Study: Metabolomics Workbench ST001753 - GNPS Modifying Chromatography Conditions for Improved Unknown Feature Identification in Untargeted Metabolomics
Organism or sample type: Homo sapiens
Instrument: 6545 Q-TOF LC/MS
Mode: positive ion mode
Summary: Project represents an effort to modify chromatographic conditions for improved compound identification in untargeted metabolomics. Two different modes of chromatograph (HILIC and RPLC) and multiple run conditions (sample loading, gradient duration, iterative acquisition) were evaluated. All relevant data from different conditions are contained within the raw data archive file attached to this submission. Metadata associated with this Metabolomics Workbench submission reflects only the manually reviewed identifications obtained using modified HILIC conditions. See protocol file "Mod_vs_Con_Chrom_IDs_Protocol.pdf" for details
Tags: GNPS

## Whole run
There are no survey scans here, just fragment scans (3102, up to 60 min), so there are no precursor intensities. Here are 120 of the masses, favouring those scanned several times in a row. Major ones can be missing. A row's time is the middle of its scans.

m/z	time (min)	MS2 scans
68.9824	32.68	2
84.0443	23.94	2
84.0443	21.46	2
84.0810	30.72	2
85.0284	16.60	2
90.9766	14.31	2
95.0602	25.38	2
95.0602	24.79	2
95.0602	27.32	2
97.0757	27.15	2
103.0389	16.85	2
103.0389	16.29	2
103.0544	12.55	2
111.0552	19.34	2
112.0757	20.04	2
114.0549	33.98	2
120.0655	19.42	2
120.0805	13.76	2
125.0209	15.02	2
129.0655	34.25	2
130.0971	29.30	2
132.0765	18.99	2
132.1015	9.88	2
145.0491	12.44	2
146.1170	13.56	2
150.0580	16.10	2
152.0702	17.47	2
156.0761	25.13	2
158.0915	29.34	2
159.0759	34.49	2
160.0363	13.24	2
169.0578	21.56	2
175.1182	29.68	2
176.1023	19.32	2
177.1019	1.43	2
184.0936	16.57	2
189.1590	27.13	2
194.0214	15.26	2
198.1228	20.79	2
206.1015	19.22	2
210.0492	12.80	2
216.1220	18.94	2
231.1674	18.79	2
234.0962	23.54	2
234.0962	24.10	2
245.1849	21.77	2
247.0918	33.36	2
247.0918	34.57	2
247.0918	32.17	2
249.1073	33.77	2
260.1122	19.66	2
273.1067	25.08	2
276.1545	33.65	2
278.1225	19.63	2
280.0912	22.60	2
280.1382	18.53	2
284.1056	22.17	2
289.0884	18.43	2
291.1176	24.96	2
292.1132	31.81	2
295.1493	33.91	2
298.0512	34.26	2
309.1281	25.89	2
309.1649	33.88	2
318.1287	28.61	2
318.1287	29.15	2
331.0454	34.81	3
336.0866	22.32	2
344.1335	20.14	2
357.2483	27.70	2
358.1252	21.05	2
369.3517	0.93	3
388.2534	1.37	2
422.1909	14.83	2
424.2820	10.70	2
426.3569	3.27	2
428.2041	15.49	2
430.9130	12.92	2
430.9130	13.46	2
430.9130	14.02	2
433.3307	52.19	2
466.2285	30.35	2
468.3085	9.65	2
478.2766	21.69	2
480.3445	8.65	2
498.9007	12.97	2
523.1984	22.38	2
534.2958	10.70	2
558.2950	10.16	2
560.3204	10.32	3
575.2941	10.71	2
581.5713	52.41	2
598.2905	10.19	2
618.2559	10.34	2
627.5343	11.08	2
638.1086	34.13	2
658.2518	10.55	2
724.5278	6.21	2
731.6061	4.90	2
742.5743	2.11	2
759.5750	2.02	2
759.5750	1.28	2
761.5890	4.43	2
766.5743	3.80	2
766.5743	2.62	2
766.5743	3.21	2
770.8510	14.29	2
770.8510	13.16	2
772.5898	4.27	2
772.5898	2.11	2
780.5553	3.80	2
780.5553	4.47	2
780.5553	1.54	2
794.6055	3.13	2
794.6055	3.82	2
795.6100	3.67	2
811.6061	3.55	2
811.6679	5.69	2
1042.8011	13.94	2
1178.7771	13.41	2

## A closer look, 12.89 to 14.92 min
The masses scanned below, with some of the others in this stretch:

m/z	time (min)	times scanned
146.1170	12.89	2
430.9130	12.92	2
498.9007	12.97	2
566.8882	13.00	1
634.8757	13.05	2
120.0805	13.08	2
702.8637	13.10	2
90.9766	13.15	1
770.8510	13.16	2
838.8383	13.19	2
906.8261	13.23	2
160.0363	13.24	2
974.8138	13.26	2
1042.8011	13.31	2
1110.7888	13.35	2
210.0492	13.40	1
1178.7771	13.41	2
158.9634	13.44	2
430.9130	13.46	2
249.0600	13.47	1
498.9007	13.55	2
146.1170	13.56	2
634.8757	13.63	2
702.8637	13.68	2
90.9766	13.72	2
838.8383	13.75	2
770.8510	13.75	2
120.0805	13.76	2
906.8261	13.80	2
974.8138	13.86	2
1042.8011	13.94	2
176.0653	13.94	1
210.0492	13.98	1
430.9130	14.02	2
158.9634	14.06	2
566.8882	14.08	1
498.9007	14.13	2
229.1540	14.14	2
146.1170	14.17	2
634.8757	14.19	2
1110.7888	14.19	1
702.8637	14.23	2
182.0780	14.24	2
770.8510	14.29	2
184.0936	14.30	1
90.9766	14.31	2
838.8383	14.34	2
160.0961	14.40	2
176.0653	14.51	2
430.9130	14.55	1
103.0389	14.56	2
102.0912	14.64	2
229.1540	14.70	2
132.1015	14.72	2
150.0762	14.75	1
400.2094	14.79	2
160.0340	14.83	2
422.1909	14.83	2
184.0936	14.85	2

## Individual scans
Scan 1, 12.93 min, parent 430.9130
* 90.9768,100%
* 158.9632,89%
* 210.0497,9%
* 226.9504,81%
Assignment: Likely salt cluster ion. Confidence 0.80.

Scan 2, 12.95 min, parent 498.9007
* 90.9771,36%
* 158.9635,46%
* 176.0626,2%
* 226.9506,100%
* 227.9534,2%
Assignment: Likely salt cluster ion. Confidence 0.96.

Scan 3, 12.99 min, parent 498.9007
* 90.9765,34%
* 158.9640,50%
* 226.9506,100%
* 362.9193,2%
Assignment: Likely salt cluster ion. Confidence 0.96.

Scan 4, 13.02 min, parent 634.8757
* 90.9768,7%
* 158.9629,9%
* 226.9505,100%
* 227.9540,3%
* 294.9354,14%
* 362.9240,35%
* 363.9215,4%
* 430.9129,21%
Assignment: Likely salt cluster ion. Confidence 0.80.

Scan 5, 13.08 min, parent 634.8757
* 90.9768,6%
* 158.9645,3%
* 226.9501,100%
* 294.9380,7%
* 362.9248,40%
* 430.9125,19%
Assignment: Likely salt cluster ion. Confidence 0.80.

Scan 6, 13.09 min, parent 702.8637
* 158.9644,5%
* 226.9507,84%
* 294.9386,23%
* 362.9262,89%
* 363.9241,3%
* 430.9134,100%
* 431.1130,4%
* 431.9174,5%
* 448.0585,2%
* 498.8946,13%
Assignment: Likely salt cluster ion. Confidence 0.91.

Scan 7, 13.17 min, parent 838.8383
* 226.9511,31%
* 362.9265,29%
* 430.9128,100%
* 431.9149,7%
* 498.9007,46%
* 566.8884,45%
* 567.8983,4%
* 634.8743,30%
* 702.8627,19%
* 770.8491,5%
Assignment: Likely salt cluster ion. Confidence 0.92.

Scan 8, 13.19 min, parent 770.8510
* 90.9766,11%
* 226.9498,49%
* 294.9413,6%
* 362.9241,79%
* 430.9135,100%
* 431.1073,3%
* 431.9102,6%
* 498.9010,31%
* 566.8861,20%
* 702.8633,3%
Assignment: Likely salt cluster ion. Confidence 0.90.

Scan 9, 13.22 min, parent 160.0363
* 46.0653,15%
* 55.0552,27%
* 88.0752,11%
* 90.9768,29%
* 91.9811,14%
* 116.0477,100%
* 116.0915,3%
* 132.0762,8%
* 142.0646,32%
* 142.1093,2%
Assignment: Ion C7H7NNaO2+, likely [M+Na]+ of C7H7NO2; structure open. This scan alone may not settle the call. Confidence 0.80.
Candidates for C7H7NO2 [M+Na]+, with the chance of each:
  6-methylpyridine-2-carboxylic acid, Cc1cccc(C(=O)O)n1: 28%
  3-Methylpicolinic acid, Cc1cccnc1C(=O)O: 7%
  4-methylpyridine-2-carboxylic acid, Cc1ccnc(C(=O)O)c1: 3%
  something else: 62%
Fragment ions:
  116.0477 C6H7NNa+ (CO2 lost)
  55.0552 C4H7+ (C3NNaO2 lost)

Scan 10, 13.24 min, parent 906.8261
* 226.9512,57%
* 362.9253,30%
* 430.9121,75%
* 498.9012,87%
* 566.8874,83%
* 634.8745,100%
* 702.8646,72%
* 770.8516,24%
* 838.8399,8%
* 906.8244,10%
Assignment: Likely salt cluster ion. Confidence 0.70.

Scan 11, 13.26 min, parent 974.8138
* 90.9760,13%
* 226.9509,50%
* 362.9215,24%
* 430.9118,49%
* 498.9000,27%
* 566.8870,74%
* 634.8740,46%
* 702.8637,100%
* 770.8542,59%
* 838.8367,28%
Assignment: Likely salt cluster ion. Confidence 0.73.

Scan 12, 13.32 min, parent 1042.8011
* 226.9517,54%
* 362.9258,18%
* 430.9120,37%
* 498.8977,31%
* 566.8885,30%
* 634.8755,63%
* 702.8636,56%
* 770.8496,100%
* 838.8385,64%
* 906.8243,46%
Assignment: Likely salt cluster ion. Confidence 0.73.

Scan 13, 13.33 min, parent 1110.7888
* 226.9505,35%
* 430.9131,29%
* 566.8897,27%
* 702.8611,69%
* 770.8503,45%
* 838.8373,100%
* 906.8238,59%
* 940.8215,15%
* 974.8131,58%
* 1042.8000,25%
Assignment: Likely salt cluster ion. Confidence 0.61.

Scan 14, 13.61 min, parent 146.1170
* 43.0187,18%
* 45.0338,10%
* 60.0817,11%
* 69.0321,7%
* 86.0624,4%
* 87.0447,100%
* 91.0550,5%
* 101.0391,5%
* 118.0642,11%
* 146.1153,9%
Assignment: Ion C7H16NO2+, likely [M]+ of C7H16NO2; structure open. Confidence 0.88.
Candidates for C7H16NO2 [M]+, with the chance of each:
  Deoxycarnitine, C[N+](C)(C)CCCC(=O)O: 31%
  Acetylcholine, CC(=O)OCC[N+](C)(C)C: 10%
  something else: 59%
Fragment ions:
  87.0447 C4H7O2+ (C3H9N lost)
  69.0321 C4H5O+
  60.0817 C3H10N+ (C4H6O2 lost)
  45.0338 C2H5O+ (C5H11NO lost)
  43.0187 C2H3O+ (C5H13NO lost)

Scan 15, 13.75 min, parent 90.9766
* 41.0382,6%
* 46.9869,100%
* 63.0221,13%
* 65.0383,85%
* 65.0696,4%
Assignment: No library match. No confident formula. Mass differences fit CO2 to 46.9869.

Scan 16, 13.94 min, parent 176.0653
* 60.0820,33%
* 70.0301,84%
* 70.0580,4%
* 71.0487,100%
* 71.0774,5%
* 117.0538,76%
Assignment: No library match. Formula candidates: C5H10N3O4+, score 0.22. Fragments with one fitting formula: 117.0538 C5H9O3+.

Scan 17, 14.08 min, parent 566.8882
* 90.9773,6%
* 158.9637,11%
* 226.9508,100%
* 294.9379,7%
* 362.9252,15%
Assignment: Likely salt cluster ion. Confidence 0.80.

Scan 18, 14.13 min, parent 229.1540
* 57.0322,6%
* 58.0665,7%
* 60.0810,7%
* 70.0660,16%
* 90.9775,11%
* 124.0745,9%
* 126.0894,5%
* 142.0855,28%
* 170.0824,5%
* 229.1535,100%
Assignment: [M]+ of C11H21N2O3; a weak lead is Tmap, CC(C(=O)N1CCCC1C(=O)[O-])[N+](C)(C)C or something close to it. Confidence 0.51.
Candidates for C11H20N2O3 [M]+, with the chance of each:
  Tmap, CC(C(=O)N1CCCC1C(=O)[O-])[N+](C)(C)C: 39%
  something else: 61%
Fragment ions:
  229.1535 precursor
  170.0824 C8H12NO3+ (C3H9N lost)
  142.0855 C7H12NO2+ (C4H9NO lost)
  124.0745 C7H10NO+ (C4H11NO2 lost)
  70.0660 C4H8N+ (C7H13NO3 lost)
  60.0810 C3H10N+ (C8H11NO3 lost)
  58.0665 C3H8N+ (C8H13NO3 lost)
  57.0322 C3H5O+ (C8H16N2O2 lost)

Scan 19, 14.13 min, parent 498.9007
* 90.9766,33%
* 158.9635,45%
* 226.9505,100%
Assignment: Likely salt cluster ion. Confidence 0.96.

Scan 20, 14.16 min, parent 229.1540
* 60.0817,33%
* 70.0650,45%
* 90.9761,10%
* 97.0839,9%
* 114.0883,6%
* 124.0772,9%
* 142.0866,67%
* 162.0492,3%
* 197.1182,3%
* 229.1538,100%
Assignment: [M]+ of C11H21N2O3; a weak lead is Tmap, CC(C(=O)N1CCCC1C(=O)[O-])[N+](C)(C)C or something close to it. Confidence 0.51.
Candidates for C11H20N2O3 [M]+, with the chance of each:
  Tmap, CC(C(=O)N1CCCC1C(=O)[O-])[N+](C)(C)C: 40%
  something else: 60%
Fragment ions:
  229.1538 precursor
  142.0866 C7H12NO2+ (C4H9NO lost)
  70.0650 C4H8N+ (C7H13NO3 lost)
  60.0817 C3H10N+ (C8H11NO3 lost)

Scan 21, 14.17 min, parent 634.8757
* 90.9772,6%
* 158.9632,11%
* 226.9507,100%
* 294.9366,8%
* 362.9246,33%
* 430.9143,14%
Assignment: Likely salt cluster ion. Confidence 0.80.

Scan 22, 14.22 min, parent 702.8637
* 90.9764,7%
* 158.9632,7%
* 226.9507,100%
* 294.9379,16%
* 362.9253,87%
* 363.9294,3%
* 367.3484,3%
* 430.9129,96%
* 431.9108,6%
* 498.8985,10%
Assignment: Likely salt cluster ion. Confidence 0.89.

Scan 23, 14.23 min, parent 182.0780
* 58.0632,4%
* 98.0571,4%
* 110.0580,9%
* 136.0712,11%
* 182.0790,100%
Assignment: Best ion formula, uncertain: C7H13NNaO3+.

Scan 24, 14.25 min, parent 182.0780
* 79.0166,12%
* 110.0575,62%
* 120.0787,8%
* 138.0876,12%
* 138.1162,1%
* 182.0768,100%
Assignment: Ion C7H13NNaO3+, likely [M+Na]+ of C7H13NO3; structure open. Confidence 0.93.
Fragment ions:
  182.0768 precursor
  138.0876 C6H13NNaO+ (CO2 lost)
  120.0787 C6H11NNa+ (CH2O3 lost)
  110.0575 C4H9NNaO+ (C3H4O2 lost)

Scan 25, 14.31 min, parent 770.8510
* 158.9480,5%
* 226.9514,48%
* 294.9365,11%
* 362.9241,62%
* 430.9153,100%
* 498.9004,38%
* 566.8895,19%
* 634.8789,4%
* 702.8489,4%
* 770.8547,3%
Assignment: Likely salt cluster ion. Confidence 0.90.

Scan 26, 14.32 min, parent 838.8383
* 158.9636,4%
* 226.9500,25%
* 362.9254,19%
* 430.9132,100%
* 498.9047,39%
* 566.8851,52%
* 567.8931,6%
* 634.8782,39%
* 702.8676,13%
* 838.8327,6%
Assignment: Likely salt cluster ion. Confidence 0.92.

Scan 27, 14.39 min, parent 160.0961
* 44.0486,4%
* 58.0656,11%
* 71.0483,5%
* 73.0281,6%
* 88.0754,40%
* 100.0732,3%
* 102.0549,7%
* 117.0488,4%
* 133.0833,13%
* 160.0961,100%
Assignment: Likely Betonicine, C[N+]1(C)CC(O)CC1C(=O)[O-] (C7H13NO3, [M+H]+). Confidence 0.79.
Candidates, with the chance of each:
  Betonicine, C[N+]1(C)CC(O)CC1C(=O)[O-] as [M+H]+: 79%
  4-methyl-1,4-oxazepane-6-carboxylic acid, CN1CCOCC(C(=O)O)C1 as [M+H]+: 5%
  4-hydroxy-1,1-dimethyl-3-pyrrolidin-1-iumcarboxylic acid, C[N+]1(C)CC(O)C(C(=O)O)C1 as [M]+: 4%
  something else: 12%
Fragment ions:
  160.0961 precursor
  102.0549 C4H8NO2+ (C3H6O lost)
  88.0754 C4H10NO+ (C3H4O2 lost)
  73.0281 C3H5O2+ (C4H9NO lost)
  71.0483 C4H7O+ (C3H7NO2 lost)
  58.0656 C3H8N+ dimethyliminium
  44.0486 C2H6N+ (C5H8O3 lost)

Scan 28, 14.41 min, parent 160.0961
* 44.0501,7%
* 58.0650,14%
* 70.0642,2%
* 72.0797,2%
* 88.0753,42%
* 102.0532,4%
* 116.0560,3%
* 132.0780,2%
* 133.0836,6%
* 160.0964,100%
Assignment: Likely Betonicine, C[N+]1(C)CC(O)CC1C(=O)[O-] (C7H13NO3, [M+H]+). Confidence 0.83.
Candidates, with the chance of each:
  Betonicine, C[N+]1(C)CC(O)CC1C(=O)[O-] as [M+H]+: 83%
  4-methyl-1,4-oxazepane-6-carboxylic acid, CN1CCOCC(C(=O)O)C1 as [M+H]+: 5%
  4-hydroxy-1,1-dimethyl-3-pyrrolidin-1-iumcarboxylic acid, C[N+]1(C)CC(O)C(C(=O)O)C1 as [M]+: 4%
  something else: 8%
Fragment ions:
  160.0964 precursor
  88.0753 C4H10NO+ (C3H4O2 lost)
  72.0797 C4H10N+ (C3H4O3 lost)
  70.0642 C4H8N+ pyrrolinium (proline/pyrrolidine immonium)
  58.0650 C3H8N+ dimethyliminium
  44.0501 C2H6N+ (C5H8O3 lost)

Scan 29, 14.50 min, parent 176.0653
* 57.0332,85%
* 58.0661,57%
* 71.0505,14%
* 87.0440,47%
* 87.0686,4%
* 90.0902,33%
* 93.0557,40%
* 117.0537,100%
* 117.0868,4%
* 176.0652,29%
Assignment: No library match. Formula candidates: C5H10N3O4+, score 0.20. Fragments with one fitting formula: 117.0537 C5H9O3+.

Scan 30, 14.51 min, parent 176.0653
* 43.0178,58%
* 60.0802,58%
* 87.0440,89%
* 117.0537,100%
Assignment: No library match. Formula candidates: C5H10N3O4+, score 0.13. Fragments with one fitting formula: 117.0537 C5H9O3+, 43.0178 C2H3O+.

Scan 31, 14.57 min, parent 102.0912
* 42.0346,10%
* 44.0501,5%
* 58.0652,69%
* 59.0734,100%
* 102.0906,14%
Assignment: [M]+ of C5H12NO; probably Glycine betaine aldehyde, C[N+](C)(C)CC=O or a near isomer. Confidence 0.84.
Candidates for C5H12NO [M]+, with the chance of each:
  Glycine betaine aldehyde, C[N+](C)(C)CC=O: 47%
  something else: 53%
Fragment ions:
  102.0906 precursor
  58.0652 C3H8N+ (C2H4O lost)
  44.0501 C2H6N+ (C3H6O lost)
  42.0346 C2H4N+ (C3H8O lost)

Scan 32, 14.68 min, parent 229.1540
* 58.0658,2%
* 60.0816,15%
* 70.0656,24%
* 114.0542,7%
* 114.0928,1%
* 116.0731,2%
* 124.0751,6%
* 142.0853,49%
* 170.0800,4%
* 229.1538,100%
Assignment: [M]+ of C11H21N2O3; a weak lead is Tmap, CC(C(=O)N1CCCC1C(=O)[O-])[N+](C)(C)C or something close to it. Confidence 0.51. Class: Carboxylic acids and derivatives.
Candidates for C11H20N2O3 [M]+, with the chance of each:
  Tmap, CC(C(=O)N1CCCC1C(=O)[O-])[N+](C)(C)C: 41%
  something else: 59%
Fragment ions:
  229.1538 precursor
  170.0800 C8H12NO3+ (C3H9N lost)
  142.0853 C7H12NO2+ (C4H9NO lost)
  124.0751 C7H10NO+ (C4H11NO2 lost)
  114.0542 C5H8NO2+ (C6H13NO lost)
  70.0656 C4H8N+ (C7H13NO3 lost)
  60.0816 C3H10N+ (C8H11NO3 lost)
  58.0658 C3H8N+ (C8H13NO3 lost)

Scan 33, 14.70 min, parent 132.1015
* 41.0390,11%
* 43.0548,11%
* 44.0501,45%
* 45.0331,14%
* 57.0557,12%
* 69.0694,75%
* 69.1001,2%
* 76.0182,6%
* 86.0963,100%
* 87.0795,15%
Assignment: [M+H]+ of C6H13NO2; a weak lead is Leucine, CC(C)CC(N)C(=O)O or something close to it. Confidence 0.62.
Fragment ions:
  87.0795 C5H11O+ (CH3NO lost)
  86.0963 C5H12N+ (CH2O2 lost)
  69.0694 C5H9+ (CH5NO2 lost)
  45.0331 C2H5O+ (C4H9NO lost)
  44.0501 C2H6N+ (C4H8O2 lost)
  43.0548 C3H7+ (C3H7NO2 lost)
  41.0390 C3H5+ (C3H9NO2 lost)

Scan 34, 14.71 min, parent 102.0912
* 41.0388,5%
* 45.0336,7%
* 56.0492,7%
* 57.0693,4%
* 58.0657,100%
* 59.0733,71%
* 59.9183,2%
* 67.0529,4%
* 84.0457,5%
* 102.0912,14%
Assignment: [M]+ of C5H12NO; probably Glycine betaine aldehyde, C[N+](C)(C)CC=O or a near isomer. Confidence 0.80.
Candidates for C5H12NO [M]+, with the chance of each:
  Glycine betaine aldehyde, C[N+](C)(C)CC=O: 46%
  something else: 54%
Fragment ions:
  102.0912 precursor
  67.0529 C5H7+ (H2O + NH3 lost)
  58.0657 C3H8N+ (C2H4O lost)
  56.0492 C3H6N+ (C2H6O lost)
  45.0336 C2H5O+ (C3H7N lost)
  41.0388 C3H5+ (C2H7NO lost)

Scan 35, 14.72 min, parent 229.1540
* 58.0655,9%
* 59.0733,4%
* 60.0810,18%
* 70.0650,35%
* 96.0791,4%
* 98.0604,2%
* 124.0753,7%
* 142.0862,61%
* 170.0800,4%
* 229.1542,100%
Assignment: [M]+ of C11H21N2O3; a weak lead is Tmap, CC(C(=O)N1CCCC1C(=O)[O-])[N+](C)(C)C or something close to it. Confidence 0.51. Class: Carboxylic acids and derivatives.
Candidates for C11H20N2O3 [M]+, with the chance of each:
  Tmap, CC(C(=O)N1CCCC1C(=O)[O-])[N+](C)(C)C: 41%
  something else: 59%
Fragment ions:
  229.1542 precursor
  170.0800 C8H12NO3+ (C3H9N lost)
  142.0862 C7H12NO2+ (C4H9NO lost)
  124.0753 C7H10NO+ (C4H11NO2 lost)
  70.0650 C4H8N+ (C7H13NO3 lost)
  60.0810 C3H10N+ (C8H11NO3 lost)
  58.0655 C3H8N+ (C8H13NO3 lost)

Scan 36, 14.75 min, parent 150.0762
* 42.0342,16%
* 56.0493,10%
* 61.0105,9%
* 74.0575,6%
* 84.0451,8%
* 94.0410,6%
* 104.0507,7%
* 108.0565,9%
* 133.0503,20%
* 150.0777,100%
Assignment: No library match. No confident formula. Mass differences fit NH3 to 133.0503. Fragments with one fitting formula: 84.0451 C4H6NO+, 56.0493 C3H6N+, 42.0342 C2H4N+. Possible markers: 84.0451 (glutamate or glutamine fragment).

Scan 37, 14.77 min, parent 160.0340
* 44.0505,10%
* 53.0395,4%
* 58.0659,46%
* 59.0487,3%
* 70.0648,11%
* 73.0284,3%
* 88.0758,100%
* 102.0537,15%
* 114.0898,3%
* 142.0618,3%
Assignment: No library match. No confident formula.

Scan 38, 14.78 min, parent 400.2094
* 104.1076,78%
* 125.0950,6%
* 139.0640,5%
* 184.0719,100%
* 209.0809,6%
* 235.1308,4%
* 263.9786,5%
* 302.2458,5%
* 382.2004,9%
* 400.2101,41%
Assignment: Tentatively the lipid LPC 8:0;O (C16H34NO8P, [M+H]+). Confidence 0.60.
Fragment ions:
  400.2101 precursor
  382.2004 C16H33NO7P+ (H2O lost)
  209.0809 C11H13O4+
  184.0719 C5H15NO4P+
  125.0950 C8H13O+
  104.1076 C5H14NO+

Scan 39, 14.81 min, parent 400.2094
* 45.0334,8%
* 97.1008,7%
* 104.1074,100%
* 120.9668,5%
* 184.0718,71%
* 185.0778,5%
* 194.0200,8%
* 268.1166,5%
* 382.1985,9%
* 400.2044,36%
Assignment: Tentatively the lipid LPC 8:0;O (C16H34NO8P, [M+H]+). Confidence 0.60.
Fragment ions:
  382.1985 C16H33NO7P+ (H2O lost)
  268.1166 C13H18NO5+
  194.0200 C5H9NO5P+
  184.0718 C5H15NO4P+
  104.1074 C5H14NO+
  97.1008 C7H13+
  45.0334 C2H5O+

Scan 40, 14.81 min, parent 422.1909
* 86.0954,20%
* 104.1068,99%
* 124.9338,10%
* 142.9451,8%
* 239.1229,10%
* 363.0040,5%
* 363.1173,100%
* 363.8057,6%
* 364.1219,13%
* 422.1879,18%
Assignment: Comes out with scan 38, and the two masses fit one molecule, C16H34NO8P, as [M+H]+ there and [M+Na]+ here. Tentatively the lipid LPC 8:0;O (C16H34NO8P, [M+Na]+). Confidence 0.79.
Fragment ions:
  422.1879 precursor
  363.1173 C13H25NaO8P+ (C3H9N lost)
  104.1068 C5H14NO+
  86.0954 C5H12N+

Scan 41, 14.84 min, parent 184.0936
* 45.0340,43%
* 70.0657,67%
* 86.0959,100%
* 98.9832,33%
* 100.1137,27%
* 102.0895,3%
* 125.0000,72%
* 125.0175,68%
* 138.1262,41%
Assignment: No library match. No confident formula. Fragments with one fitting formula: 86.0959 C5H12N+, 70.0657 C4H8N+, 45.0340 C2H5O+. Possible markers: 86.0959 (leucine or isoleucine immonium), 70.0657 (proline immonium).

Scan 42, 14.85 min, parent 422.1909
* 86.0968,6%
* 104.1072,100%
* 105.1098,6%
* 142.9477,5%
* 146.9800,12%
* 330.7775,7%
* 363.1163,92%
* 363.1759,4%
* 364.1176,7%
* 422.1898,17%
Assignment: Comes out with scan 38, and together they fit one molecule, C16H34NO8P, as [M+H]+ there and [M+Na]+ here. Tentatively the lipid LPC 8:0;O (C16H34NO8P, [M+Na]+). Confidence 0.80.
Fragment ions:
  422.1898 precursor
  363.1163 C13H25NaO8P+ (C3H9N lost)
  104.1072 C5H14NO+
  86.0968 C5H12N+

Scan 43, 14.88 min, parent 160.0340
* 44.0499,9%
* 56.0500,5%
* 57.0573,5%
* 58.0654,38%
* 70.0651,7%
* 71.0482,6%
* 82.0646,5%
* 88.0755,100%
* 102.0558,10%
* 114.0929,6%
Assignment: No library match. No confident formula.

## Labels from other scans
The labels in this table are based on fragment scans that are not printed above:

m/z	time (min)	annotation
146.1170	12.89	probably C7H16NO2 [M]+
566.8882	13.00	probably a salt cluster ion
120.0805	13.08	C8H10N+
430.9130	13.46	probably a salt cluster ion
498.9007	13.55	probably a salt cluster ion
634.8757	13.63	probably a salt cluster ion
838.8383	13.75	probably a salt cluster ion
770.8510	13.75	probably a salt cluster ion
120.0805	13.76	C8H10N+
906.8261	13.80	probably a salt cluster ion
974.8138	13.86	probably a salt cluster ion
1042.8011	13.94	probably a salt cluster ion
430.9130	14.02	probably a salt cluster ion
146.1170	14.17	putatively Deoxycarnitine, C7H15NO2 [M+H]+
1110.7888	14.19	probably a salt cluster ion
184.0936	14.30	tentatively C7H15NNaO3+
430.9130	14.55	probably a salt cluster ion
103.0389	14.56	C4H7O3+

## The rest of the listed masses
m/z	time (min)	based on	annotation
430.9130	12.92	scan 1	probably a salt cluster ion
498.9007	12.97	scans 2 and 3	probably a salt cluster ion
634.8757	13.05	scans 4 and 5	probably a salt cluster ion
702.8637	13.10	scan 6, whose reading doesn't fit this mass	unknown
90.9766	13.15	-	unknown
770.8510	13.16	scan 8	probably a salt cluster ion
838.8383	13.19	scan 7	probably a salt cluster ion
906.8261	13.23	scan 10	probably a salt cluster ion
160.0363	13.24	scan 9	probably C7H7NO2 [M+Na]+
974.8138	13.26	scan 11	probably a salt cluster ion
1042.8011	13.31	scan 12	probably a salt cluster ion
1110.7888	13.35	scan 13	probably a salt cluster ion
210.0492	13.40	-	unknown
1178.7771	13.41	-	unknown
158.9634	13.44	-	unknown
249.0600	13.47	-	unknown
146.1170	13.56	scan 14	probably C7H16NO2 [M]+
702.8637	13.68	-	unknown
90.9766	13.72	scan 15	unknown
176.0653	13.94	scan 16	unknown
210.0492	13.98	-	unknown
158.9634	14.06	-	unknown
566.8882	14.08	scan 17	probably a salt cluster ion
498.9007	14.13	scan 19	probably a salt cluster ion
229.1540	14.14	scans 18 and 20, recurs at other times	tentatively Tmap or an isomer, C11H21N2O3 [M]+ (perhaps background, or a peak's tail)
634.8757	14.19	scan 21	probably a salt cluster ion
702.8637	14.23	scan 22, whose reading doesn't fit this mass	unknown
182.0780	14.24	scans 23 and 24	probably C7H13NO3 [M+Na]+
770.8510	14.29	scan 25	probably a salt cluster ion
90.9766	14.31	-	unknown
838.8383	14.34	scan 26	probably a salt cluster ion
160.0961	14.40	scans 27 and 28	likely Betonicine, C7H13NO3 [M+H]+
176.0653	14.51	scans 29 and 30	unknown
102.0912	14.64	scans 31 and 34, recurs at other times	likely Glycine betaine aldehyde or an isomer, C5H12NO [M]+ (perhaps background, or a peak's tail)
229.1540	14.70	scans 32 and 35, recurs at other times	tentatively Tmap or an isomer, C11H21N2O3 [M]+ (perhaps background, or a peak's tail)
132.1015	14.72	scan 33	tentatively Leucine or an isomer, C6H13NO2 [M+H]+
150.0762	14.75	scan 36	unknown
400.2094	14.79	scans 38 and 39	tentatively LPC 8:0;O, C16H34NO8P [M+H]+
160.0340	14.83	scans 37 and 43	unknown
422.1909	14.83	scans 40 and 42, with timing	probably [M+Na]+ of the molecule that gives 400.2094 (tentatively LPC 8:0;O)
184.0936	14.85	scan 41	unknown

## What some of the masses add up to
- At 14.79 min, 2 masses probably come from one molecule, tentatively LPC 8:0;O (C16H34NO8P): 400.2094 [M+H]+ and 422.1909 [M+Na]+.